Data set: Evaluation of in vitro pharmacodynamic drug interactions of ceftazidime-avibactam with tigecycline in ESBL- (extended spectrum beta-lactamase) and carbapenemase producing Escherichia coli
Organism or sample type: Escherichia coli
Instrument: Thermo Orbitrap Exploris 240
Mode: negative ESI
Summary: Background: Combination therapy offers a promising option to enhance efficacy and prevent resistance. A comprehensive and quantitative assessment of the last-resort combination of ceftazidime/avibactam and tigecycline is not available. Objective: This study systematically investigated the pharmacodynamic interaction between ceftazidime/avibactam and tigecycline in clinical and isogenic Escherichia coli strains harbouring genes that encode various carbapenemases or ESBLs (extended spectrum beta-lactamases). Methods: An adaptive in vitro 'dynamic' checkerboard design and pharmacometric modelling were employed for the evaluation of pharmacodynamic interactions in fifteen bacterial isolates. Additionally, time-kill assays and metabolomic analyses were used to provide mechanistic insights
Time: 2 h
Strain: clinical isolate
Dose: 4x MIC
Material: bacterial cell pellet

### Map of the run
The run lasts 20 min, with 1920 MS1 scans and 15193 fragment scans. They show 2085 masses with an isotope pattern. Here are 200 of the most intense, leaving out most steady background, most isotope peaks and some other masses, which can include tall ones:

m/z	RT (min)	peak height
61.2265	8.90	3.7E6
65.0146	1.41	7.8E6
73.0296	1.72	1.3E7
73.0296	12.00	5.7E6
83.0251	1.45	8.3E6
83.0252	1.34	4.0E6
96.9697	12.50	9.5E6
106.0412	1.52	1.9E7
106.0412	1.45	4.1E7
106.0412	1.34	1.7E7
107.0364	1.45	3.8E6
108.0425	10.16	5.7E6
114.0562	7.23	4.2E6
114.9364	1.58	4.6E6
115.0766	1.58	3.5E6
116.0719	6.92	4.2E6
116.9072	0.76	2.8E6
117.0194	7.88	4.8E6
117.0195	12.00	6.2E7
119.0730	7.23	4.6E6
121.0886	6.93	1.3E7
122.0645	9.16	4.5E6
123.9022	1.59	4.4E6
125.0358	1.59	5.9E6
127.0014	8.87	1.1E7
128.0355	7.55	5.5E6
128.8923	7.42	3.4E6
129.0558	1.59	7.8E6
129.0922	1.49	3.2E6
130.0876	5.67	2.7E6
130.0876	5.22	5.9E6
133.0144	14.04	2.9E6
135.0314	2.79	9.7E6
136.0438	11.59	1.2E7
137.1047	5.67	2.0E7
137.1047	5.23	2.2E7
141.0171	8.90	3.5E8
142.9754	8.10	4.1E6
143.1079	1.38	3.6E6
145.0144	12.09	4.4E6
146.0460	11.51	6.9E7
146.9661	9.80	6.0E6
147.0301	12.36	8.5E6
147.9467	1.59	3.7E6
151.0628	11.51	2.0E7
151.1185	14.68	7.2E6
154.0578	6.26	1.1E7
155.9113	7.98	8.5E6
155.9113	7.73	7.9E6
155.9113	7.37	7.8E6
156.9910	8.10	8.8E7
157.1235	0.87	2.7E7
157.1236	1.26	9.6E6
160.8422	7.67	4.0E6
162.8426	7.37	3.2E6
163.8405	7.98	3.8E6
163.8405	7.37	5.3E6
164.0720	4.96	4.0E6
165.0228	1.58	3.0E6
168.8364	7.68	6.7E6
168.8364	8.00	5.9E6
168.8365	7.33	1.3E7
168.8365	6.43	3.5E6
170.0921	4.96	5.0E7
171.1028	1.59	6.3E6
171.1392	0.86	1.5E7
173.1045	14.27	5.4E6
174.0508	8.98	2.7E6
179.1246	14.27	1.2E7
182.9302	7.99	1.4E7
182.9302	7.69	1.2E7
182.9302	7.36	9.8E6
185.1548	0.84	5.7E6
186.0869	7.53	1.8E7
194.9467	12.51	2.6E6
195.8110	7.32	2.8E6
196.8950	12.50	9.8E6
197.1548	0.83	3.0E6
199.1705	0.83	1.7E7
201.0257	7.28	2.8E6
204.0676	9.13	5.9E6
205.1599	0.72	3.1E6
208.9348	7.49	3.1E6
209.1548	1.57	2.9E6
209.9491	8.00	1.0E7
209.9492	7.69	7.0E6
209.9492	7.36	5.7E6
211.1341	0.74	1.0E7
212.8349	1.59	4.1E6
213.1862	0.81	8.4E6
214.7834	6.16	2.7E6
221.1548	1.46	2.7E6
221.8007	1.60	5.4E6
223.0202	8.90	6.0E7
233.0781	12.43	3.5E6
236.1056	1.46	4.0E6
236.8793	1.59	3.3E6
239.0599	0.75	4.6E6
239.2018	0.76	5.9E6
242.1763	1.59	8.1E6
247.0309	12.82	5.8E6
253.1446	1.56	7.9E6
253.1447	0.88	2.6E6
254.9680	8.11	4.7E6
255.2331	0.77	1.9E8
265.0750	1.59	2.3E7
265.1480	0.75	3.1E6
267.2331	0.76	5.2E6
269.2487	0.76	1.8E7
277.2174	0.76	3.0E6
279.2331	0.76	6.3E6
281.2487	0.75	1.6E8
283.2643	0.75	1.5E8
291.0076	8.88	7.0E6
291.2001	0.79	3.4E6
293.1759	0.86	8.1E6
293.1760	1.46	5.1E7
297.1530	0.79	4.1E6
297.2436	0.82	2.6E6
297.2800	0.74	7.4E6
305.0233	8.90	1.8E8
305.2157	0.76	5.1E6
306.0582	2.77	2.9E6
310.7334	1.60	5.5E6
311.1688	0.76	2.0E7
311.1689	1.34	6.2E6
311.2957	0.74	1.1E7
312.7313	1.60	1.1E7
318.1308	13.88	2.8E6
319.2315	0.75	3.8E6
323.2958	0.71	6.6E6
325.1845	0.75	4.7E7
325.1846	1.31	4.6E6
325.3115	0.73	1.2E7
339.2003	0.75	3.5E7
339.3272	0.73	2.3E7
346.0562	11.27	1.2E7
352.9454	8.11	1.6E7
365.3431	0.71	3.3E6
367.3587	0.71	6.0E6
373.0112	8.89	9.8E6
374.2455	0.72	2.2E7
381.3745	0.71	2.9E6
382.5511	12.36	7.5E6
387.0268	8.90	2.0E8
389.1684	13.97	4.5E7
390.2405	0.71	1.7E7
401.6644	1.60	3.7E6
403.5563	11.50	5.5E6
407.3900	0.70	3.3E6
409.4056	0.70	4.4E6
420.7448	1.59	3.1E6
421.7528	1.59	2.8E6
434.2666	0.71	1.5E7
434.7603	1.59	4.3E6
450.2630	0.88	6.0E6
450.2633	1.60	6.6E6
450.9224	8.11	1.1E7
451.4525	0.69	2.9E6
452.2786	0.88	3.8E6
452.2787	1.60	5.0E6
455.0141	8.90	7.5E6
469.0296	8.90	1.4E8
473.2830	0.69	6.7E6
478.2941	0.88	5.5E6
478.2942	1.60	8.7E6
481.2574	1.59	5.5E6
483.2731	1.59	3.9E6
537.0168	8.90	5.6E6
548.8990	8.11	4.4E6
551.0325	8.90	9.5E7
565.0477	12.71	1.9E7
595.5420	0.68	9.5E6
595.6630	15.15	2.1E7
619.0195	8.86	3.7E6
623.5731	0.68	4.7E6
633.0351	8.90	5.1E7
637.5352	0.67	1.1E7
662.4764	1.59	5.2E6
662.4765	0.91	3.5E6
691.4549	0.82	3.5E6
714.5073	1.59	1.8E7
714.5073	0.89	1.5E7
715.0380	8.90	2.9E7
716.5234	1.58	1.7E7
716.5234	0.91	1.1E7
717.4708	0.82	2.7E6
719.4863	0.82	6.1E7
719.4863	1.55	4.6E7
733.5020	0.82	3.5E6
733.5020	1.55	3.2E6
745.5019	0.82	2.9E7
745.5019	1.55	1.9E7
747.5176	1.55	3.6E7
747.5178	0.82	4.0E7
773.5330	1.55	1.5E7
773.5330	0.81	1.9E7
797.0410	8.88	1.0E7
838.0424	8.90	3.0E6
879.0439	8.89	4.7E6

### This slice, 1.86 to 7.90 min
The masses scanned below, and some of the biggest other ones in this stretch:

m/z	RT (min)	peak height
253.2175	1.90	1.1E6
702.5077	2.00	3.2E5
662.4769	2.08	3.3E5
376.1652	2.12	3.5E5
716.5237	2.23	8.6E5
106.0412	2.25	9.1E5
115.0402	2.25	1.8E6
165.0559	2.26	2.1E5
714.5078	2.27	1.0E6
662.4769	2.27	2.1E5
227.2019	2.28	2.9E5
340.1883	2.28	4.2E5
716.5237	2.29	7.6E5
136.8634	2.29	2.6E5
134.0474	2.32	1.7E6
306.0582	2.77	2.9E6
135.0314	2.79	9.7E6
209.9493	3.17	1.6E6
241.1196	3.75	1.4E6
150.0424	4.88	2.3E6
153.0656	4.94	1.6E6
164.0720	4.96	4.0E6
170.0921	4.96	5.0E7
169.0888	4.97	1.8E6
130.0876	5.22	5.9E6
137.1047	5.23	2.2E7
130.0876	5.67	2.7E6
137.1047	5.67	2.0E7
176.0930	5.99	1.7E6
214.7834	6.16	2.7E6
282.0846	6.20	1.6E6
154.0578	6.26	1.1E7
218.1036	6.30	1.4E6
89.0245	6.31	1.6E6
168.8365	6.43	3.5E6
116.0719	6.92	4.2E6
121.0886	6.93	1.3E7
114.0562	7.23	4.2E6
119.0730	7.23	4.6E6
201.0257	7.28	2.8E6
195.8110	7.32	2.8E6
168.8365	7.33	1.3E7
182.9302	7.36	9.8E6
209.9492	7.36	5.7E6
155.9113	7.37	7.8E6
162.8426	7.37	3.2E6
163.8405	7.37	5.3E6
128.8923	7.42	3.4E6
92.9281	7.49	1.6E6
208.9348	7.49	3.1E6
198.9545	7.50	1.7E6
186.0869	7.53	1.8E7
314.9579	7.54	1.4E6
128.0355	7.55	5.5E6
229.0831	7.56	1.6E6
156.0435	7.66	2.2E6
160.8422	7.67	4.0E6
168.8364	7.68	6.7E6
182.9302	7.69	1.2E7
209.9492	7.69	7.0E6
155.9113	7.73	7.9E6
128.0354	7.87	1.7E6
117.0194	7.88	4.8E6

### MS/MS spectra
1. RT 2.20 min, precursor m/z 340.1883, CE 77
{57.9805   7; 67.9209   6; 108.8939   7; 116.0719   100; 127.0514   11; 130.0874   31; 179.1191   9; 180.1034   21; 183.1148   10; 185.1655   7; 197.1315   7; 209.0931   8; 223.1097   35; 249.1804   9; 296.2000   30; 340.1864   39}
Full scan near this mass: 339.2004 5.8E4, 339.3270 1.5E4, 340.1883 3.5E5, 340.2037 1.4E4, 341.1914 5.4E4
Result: Composition C16H26N3O5-; not identified further. (p = 0.99).
Annotated peaks:
116.0719 C5H10NO2-
127.0514 C5H7N2O2-
130.0874 C6H12NO2-
179.1191 C10H15N2O-
180.1034 C10H14NO2-
183.1148 C9H15N2O2-
185.1655 C10H21N2O-
209.0931 C10H13N2O3-
223.1097 C11H15N2O3-
340.1864 C16H26N3O5- (precursor)

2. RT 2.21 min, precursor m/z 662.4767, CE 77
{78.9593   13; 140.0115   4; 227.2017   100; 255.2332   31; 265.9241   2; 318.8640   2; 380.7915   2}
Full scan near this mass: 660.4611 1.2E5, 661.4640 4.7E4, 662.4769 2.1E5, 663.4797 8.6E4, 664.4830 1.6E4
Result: PE 14:0_16:0, C35H70NO8P, [M-H]-; phosphatidylethanolamine by its class-specific fragments. The spectrum gives chain length, not branching or attachment site.
Annotated peaks:
78.9593 O3P-
227.2017 C14H27O2-
255.2332 C16H31O2-

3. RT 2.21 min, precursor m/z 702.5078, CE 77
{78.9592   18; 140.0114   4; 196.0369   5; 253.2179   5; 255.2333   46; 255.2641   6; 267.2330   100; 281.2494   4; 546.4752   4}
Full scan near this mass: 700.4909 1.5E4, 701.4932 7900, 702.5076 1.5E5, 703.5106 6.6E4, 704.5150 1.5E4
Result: Level 3: PE 16:0_17:1 | C38H74NO8P | [M-H]-.
Annotated peaks:
78.9592 O3P-
140.0114 C2H7NO4P-
253.2179 C16H29O2-
255.2333 C16H31O2-
267.2330 C17H31O2-

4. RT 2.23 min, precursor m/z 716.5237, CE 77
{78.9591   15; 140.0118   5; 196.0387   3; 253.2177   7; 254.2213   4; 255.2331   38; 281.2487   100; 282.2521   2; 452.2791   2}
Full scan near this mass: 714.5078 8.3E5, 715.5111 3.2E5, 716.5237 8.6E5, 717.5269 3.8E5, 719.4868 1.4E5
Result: Fragments are those of a phosphatidylethanolamine. Mass fits PE 16:0_18:1, C39H76NO8P, as [M-H]-.
Annotated peaks:
78.9591 O3P-
140.0118 C2H7NO4P-
253.2177 C16H29O2-
255.2331 C16H31O2-
281.2487 C18H33O2-

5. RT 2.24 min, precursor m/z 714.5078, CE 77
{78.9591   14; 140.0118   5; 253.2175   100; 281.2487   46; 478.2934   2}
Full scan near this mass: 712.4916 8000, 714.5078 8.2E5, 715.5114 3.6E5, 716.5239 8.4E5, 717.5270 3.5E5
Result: Fragments are those of a phosphatidylethanolamine. Mass fits PE 16:1_18:1, C39H74NO8P, as [M-H]-. Chain lengths come from the fragments; sn-positions and double-bond positions are open.
Annotated peaks:
78.9591 O3P-
140.0118 C2H7NO4P-
253.2175 C16H29O2-
281.2487 C18H33O2-

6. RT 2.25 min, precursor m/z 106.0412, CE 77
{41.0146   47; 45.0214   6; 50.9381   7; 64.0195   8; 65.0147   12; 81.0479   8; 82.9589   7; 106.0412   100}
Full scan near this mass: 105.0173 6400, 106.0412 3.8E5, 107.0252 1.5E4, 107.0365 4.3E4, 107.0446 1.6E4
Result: Composition C5H4N3-; not identified further. Possibly formed in the source. (p = 1.00).
Annotated peaks:
64.0195 C4H2N-
65.0147 C3HN2-
106.0412 C5H4N3- (precursor)

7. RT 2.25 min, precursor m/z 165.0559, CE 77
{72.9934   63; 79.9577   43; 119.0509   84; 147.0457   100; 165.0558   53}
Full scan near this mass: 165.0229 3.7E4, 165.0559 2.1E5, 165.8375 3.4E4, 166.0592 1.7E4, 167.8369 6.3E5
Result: Composition C9H9O3-; not identified further. (p = 1.00). Likely class: Phenylpropanoic acids.
Annotated peaks:
72.9934 C2HO3-
119.0509 C8H7O-
147.0457 C9H7O2-
165.0558 C9H9O3- (precursor)

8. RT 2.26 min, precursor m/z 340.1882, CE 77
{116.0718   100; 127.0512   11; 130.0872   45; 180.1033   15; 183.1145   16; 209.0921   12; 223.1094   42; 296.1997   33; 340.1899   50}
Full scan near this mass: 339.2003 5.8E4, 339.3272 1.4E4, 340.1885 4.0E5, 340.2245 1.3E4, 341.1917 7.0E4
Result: Composition C16H26N3O5-; not identified further. (p = 0.99).
Annotated peaks:
116.0718 C5H10NO2-
127.0512 C5H7N2O2-
130.0872 C6H12NO2-
180.1033 C10H14NO2-
183.1145 C9H15N2O2-
223.1094 C11H15N2O3-
340.1899 C16H26N3O5- (precursor)

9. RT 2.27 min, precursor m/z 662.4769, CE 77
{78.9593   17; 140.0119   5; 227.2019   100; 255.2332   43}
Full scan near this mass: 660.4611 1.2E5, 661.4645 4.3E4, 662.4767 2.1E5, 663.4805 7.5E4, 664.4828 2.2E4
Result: C35H69NO8P-; most likely C35H70NO8P as [M-H]-. No structure assigned. (p = 0.99). Likely class: Glycerophospholipids.
Annotated peaks:
78.9593 O3P-
140.0119 C2H7NO4P-
227.2019 C14H27O2-
255.2332 C16H31O2-

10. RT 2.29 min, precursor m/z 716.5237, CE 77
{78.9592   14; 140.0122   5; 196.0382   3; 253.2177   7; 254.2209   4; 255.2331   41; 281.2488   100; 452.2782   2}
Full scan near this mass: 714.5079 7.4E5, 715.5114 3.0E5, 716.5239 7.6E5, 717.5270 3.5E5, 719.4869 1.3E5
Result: The fragments point to phosphatidylethanolamine: PE 16:0_18:1, C39H76NO8P, [M-H]-.
Annotated peaks:
78.9592 O3P-
140.0122 C2H7NO4P-
253.2177 C16H29O2-
255.2331 C16H31O2-
281.2488 C18H33O2-

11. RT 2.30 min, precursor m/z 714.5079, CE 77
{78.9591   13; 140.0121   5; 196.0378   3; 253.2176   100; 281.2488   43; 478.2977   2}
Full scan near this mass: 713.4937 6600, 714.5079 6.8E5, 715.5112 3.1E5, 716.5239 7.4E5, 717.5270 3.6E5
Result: Level 3: PE 16:1_18:1 | C39H74NO8P | [M-H]-. Chain lengths come from the fragments; sn-positions and double-bond positions are open.
Annotated peaks:
78.9591 O3P-
140.0121 C2H7NO4P-
253.2176 C16H29O2-
281.2488 C18H33O2-

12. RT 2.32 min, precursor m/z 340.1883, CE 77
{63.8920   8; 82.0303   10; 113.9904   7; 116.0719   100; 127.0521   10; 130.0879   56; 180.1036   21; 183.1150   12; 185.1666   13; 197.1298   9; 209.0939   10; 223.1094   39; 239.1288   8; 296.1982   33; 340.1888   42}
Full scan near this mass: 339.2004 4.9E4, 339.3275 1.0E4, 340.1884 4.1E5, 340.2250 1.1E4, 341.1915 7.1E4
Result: Composition C16H26N3O5-; not identified further. (p = 0.99).
Annotated peaks:
82.0303 C4H4NO-
116.0719 C5H10NO2-
127.0521 C5H7N2O2-
130.0879 C6H12NO2-
180.1036 C10H14NO2-
183.1150 C9H15N2O2-
185.1666 C10H21N2O-
197.1298 C10H17N2O2-
209.0939 C10H13N2O3-
223.1094 C11H15N2O3-
239.1288 C13H19O4-
296.1982 C15H26N3O3-
340.1888 C16H26N3O5- (precursor)

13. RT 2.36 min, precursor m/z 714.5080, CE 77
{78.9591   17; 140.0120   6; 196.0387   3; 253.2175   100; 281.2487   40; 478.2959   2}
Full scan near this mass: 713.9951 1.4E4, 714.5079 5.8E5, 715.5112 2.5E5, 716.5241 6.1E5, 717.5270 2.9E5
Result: phosphatidylethanolamine; PE 16:1_18:1; C39H74NO8P; [M-H]-.
Annotated peaks:
78.9591 O3P-
140.0120 C2H7NO4P-
253.2175 C16H29O2-
281.2487 C18H33O2-

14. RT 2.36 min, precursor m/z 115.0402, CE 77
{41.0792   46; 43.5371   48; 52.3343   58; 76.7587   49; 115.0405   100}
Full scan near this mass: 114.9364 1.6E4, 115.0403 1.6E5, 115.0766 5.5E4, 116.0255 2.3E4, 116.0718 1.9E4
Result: Composition C5H7O3-; not identified further. A better scan would help confirm this.

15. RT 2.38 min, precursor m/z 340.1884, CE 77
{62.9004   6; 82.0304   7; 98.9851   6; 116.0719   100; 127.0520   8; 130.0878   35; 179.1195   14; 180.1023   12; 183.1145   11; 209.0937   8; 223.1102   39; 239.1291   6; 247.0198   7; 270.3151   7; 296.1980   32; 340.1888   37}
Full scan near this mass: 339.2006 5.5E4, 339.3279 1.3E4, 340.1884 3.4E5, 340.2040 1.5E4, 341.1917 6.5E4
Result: Composition C16H26N3O5-; not identified further. (p = 0.99).
Annotated peaks:
82.0304 C4H4NO-
116.0719 C5H10NO2-
127.0520 C5H7N2O2-
130.0878 C6H12NO2-
179.1195 C10H15N2O-
180.1023 C10H14NO2-
183.1145 C9H15N2O2-
209.0937 C10H13N2O3-
239.1291 C13H19O4-
296.1980 C15H26N3O3-
340.1888 C16H26N3O5- (precursor)

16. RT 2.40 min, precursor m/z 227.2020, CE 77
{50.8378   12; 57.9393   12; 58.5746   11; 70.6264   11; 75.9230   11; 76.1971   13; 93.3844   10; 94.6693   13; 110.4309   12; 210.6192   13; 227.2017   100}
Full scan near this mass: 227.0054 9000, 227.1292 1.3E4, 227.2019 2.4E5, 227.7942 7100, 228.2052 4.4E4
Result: Composition C14H27O2-; not identified further. A better scan would help confirm this. Some main peaks are unassigned, so the spectrum may be mixed.

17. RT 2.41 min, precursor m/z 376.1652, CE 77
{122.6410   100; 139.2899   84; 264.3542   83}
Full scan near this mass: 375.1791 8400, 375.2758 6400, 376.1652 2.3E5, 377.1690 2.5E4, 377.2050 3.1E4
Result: Composition C16H27ClN3O5-; not identified further. This ion alone may not settle the call. Some main peaks are unassigned, so the spectrum may be mixed.

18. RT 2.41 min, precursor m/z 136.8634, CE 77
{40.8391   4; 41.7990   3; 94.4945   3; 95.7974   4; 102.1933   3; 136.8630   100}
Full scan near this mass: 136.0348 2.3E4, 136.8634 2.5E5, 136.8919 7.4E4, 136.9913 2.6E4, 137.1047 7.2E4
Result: Likely inorganic or metal-containing ion. A better scan would help confirm this. (p = 0.78)

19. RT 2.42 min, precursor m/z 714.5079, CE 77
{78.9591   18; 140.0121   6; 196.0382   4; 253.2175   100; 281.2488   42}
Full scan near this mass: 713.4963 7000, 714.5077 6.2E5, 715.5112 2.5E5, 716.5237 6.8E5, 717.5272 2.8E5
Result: [M-H]- of PE 16:1_18:1, C39H74NO8P (rule-based lipid annotation).
Annotated peaks:
78.9591 O3P-
140.0121 C2H7NO4P-
253.2175 C16H29O2-
281.2488 C18H33O2-

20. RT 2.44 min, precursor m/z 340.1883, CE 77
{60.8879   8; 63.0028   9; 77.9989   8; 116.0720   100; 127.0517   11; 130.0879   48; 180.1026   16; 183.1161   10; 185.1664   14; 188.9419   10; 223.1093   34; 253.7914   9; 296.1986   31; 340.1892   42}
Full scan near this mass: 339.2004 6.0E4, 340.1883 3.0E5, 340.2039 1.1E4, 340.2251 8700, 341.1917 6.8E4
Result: Composition C16H26N3O5-; not identified further. (p = 0.99).
Annotated peaks:
77.9989 C4NO-
116.0720 C5H10NO2-
127.0517 C5H7N2O2-
130.0879 C6H12NO2-
180.1026 C10H14NO2-
185.1664 C10H21N2O-
223.1093 C11H15N2O3-
296.1986 C15H26N3O3-
340.1892 C16H26N3O5- (precursor)

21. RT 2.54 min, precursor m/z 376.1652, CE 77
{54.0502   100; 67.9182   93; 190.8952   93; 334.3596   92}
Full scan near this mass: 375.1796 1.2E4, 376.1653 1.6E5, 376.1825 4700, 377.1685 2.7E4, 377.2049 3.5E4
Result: Composition C16H27ClN3O5-; not identified further. This ion alone may not settle the call. Some main peaks are unassigned, so the spectrum may be mixed.

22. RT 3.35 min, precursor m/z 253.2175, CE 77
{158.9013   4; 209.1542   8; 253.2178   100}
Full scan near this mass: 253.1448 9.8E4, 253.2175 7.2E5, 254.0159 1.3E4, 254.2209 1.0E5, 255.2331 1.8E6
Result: Composition C16H29O2-; not identified further. A better scan would help confirm this. (p = 0.98).
Annotated peaks:
209.1542 C13H21O2-
253.2178 C16H29O2- (precursor)

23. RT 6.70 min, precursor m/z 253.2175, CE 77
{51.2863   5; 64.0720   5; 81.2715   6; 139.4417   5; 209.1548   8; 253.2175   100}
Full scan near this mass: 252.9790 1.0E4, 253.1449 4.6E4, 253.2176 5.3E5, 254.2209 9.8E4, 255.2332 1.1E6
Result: Composition C16H29O2-; not identified further. A better scan would help confirm this.

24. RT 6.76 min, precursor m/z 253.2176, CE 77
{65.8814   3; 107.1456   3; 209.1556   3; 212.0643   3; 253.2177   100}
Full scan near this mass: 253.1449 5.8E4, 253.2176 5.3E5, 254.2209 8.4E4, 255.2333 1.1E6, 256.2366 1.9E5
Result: C16H29O2-; most likely C16H30O2 as [M-H]-. No structure assigned.

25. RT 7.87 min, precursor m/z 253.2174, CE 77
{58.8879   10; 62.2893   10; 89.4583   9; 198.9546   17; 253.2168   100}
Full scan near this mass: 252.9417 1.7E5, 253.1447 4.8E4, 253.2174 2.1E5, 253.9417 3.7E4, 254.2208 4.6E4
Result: Composition C16H29O2-; not identified further. A better scan would help confirm this. The spectrum may be mixed.

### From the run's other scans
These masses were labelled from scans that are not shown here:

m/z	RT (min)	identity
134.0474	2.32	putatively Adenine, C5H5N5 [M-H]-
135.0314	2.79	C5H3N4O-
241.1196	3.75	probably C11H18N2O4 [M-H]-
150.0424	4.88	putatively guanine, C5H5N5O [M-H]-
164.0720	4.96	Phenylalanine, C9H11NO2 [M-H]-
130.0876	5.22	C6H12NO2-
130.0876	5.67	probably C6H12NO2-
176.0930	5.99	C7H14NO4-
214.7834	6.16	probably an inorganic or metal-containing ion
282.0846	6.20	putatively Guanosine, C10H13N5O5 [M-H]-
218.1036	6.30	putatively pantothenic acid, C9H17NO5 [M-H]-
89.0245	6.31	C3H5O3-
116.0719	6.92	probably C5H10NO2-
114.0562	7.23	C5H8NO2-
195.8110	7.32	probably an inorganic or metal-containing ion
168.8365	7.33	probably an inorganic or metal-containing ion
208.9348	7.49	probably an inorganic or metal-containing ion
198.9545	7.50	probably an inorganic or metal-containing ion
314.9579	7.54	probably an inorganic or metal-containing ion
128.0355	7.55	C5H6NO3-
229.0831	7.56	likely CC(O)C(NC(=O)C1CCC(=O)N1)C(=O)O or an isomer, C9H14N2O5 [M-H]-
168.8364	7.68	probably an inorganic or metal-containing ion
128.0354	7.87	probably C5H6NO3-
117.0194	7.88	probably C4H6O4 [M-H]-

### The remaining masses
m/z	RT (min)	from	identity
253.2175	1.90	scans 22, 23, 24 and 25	probably C16H30O2 [M-H]-
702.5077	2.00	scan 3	PE 16:0_17:1, C38H74NO8P [M-H]-
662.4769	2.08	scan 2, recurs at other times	PE 14:0_16:0, C35H70NO8P [M-H]- (perhaps background, or a peak's tail)
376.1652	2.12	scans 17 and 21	probably C16H27ClN3O5- (the spectrum may be mixed)
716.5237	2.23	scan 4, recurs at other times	PE 16:0_18:1, C39H76NO8P [M-H]- (perhaps background, or a peak's tail)
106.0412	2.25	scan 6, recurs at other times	C5H4N3- (perhaps background, or a peak's tail)
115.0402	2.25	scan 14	probably C5H7O3-
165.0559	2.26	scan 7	C9H9O3-
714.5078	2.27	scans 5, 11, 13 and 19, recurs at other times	PE 16:1_18:1, C39H74NO8P [M-H]- (perhaps background, or a peak's tail)
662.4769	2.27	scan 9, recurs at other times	probably C35H70NO8P [M-H]- (perhaps background, or a peak's tail)
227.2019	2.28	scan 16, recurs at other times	probably C14H27O2- (the spectrum may be mixed) (perhaps background, or a peak's tail)
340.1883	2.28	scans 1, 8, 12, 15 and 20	C16H26N3O5-
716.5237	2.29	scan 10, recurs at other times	PE 16:0_18:1, C39H76NO8P [M-H]- (perhaps background, or a peak's tail)
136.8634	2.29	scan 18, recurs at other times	probably an inorganic or metal-containing ion (perhaps background, or a peak's tail)
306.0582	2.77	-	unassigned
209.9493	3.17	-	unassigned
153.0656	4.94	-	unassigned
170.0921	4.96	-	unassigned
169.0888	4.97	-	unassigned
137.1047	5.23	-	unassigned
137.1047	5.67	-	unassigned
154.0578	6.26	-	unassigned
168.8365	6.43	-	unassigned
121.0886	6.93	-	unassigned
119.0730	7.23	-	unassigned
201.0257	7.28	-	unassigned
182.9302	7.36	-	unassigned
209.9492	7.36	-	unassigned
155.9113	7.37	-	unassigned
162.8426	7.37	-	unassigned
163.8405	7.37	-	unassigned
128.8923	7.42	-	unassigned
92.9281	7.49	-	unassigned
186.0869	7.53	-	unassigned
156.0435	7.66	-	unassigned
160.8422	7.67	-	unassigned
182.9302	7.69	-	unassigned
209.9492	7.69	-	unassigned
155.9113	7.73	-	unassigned